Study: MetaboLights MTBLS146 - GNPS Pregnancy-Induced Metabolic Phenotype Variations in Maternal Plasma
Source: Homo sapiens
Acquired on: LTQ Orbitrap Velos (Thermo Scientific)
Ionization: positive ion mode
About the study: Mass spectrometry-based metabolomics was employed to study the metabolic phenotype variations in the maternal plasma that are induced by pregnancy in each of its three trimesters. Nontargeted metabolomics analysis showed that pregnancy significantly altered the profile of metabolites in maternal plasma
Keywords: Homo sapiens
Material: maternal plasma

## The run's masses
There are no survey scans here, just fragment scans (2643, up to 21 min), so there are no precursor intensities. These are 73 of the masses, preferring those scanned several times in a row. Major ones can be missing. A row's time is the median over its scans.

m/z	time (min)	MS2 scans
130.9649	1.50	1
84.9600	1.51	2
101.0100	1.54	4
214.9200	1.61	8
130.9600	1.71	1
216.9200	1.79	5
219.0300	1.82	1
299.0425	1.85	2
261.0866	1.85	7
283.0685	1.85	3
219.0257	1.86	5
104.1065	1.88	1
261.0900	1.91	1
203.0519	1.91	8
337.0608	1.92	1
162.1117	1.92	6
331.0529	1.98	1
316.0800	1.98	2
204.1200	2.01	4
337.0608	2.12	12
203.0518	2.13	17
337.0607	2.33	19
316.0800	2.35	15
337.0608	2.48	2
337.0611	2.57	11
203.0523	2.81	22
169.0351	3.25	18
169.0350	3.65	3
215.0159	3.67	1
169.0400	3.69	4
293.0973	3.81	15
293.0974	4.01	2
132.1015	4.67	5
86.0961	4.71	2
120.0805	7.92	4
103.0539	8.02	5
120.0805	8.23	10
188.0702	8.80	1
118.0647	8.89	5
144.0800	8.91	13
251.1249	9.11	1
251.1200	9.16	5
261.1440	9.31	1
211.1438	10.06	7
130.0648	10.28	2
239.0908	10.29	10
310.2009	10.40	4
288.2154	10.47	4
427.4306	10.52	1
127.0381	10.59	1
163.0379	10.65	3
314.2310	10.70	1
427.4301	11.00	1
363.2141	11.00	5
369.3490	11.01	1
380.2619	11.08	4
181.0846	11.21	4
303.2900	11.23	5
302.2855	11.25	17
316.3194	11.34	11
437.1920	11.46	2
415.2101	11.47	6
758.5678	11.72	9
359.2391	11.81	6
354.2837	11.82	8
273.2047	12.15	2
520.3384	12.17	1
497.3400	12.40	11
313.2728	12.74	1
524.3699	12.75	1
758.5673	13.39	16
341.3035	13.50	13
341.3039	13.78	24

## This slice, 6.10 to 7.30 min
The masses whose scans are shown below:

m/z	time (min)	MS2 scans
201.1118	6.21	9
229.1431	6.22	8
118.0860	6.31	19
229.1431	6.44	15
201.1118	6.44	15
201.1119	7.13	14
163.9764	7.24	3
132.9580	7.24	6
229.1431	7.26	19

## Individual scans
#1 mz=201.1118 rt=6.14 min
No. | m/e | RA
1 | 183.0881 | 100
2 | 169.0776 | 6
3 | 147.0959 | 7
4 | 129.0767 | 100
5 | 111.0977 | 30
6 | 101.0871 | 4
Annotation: Best ion formula, uncertain: C10H17O4+. This scan alone may not settle the call. Much of the strong signal is not assigned to this ion.

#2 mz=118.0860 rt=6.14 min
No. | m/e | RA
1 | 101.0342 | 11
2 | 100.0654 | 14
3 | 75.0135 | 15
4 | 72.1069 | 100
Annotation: Best ion formula, uncertain: C5H12NO2+. Much of the strong signal is not assigned to this ion.

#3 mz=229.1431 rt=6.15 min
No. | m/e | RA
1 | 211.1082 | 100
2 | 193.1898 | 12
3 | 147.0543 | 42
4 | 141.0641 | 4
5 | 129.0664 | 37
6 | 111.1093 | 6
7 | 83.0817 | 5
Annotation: Composition C12H21O4+; not identified further. This scan alone may not settle the call. Much of the strong signal is not assigned to this ion.

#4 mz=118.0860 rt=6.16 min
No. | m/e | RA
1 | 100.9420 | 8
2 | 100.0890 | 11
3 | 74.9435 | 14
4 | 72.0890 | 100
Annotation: Best ion formula, uncertain: C5H12NO2+. Much of the strong signal is not assigned to this ion.

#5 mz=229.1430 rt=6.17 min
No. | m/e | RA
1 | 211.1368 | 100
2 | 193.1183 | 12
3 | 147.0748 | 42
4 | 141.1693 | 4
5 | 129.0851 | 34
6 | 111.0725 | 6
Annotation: Best ion formula, uncertain: C12H21O4+. This scan alone may not settle the call. Much of the strong signal is not assigned to this ion.

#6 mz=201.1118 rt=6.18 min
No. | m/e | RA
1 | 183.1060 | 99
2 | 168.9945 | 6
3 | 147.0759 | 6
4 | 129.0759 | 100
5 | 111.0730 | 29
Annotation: Best ion formula, uncertain: C10H17O4+. This scan alone may not settle the call. Much of the strong signal is not assigned to this ion.

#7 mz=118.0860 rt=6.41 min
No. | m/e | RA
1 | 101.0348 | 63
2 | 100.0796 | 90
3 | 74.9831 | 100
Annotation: Best ion formula, uncertain: C5H12NO2+. Much of the strong signal is not assigned to this ion.

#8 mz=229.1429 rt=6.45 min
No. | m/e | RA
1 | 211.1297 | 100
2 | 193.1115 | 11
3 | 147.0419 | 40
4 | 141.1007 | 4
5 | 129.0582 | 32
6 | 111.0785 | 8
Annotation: Best ion formula, uncertain: C12H21O4+. This scan alone may not settle the call.

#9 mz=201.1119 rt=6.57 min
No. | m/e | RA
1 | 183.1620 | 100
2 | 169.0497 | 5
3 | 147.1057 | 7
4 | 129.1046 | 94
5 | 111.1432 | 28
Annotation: Best ion formula, uncertain: C10H17O4+. This scan alone may not settle the call. Much of the strong signal is not assigned to this ion.

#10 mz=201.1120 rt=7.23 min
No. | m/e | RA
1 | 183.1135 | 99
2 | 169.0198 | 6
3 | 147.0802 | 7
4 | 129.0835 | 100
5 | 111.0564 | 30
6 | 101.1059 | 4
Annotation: Best ion formula, uncertain: C10H17O4+. This scan alone may not settle the call. Much of the strong signal is not assigned to this ion.

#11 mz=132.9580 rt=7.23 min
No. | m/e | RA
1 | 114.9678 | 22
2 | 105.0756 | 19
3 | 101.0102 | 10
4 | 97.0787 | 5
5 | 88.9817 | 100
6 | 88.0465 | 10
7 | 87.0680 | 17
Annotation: Reads as inorganic or metal-containing ion. Confidence 0.80.

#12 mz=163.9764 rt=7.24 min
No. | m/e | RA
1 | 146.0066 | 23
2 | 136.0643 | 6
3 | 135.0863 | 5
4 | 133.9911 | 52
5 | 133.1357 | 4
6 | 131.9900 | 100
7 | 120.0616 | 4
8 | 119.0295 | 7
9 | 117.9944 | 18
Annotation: Reads as inorganic or metal-containing ion. This scan alone may not settle the call. Confidence 0.78.

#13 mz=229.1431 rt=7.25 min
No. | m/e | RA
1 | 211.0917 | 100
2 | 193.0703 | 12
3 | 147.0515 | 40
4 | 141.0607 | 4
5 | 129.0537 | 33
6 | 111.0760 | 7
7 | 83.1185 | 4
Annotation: Best ion formula, uncertain: C12H21O4+. This scan alone may not settle the call. Much of the strong signal is not assigned to this ion.

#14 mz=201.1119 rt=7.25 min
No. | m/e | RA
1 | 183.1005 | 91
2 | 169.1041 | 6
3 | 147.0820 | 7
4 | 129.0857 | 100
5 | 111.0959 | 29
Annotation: Best ion formula, uncertain: C10H17O4+. This scan alone may not settle the call. Much of the strong signal is not assigned to this ion.

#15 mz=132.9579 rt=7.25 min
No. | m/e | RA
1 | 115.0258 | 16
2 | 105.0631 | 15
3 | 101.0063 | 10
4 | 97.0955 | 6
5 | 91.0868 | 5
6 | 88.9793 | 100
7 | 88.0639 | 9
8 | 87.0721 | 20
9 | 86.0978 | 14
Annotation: Reads as inorganic or metal-containing ion. This scan alone may not settle the call. Confidence 0.77.

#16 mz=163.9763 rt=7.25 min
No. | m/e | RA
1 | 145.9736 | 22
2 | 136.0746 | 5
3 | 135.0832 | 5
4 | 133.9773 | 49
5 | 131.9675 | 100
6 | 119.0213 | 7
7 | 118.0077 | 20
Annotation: Reads as inorganic or metal-containing ion. This scan alone may not settle the call. Confidence 0.78.

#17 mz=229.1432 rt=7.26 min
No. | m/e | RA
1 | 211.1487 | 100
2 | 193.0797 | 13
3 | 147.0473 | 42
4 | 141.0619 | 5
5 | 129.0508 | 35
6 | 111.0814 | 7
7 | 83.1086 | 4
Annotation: Best ion formula, uncertain: C12H21O4+. This scan alone may not settle the call. Much of the strong signal is not assigned to this ion.

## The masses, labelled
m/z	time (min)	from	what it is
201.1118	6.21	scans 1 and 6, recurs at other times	tentatively C10H17O4+ (the spectrum may be mixed) (perhaps background, or a peak's tail)
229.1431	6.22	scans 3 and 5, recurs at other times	probably C12H21O4+ (the spectrum may be mixed) (perhaps background, or a peak's tail)
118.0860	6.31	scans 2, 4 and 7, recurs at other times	tentatively C5H12NO2+ (the spectrum may be mixed) (perhaps background, or a peak's tail)
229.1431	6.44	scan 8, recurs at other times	tentatively C12H21O4+ (perhaps background, or a peak's tail)
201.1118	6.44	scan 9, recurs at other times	tentatively C10H17O4+ (the spectrum may be mixed) (perhaps background, or a peak's tail)
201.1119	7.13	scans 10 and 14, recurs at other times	tentatively C10H17O4+ (the spectrum may be mixed) (perhaps background, or a peak's tail)
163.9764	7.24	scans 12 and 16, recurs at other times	probably an inorganic or metal-containing ion (perhaps background, or a peak's tail)
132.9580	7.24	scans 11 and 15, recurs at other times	probably an inorganic or metal-containing ion (perhaps background, or a peak's tail)
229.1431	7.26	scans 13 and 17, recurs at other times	tentatively C12H21O4+ (the spectrum may be mixed) (perhaps background, or a peak's tail)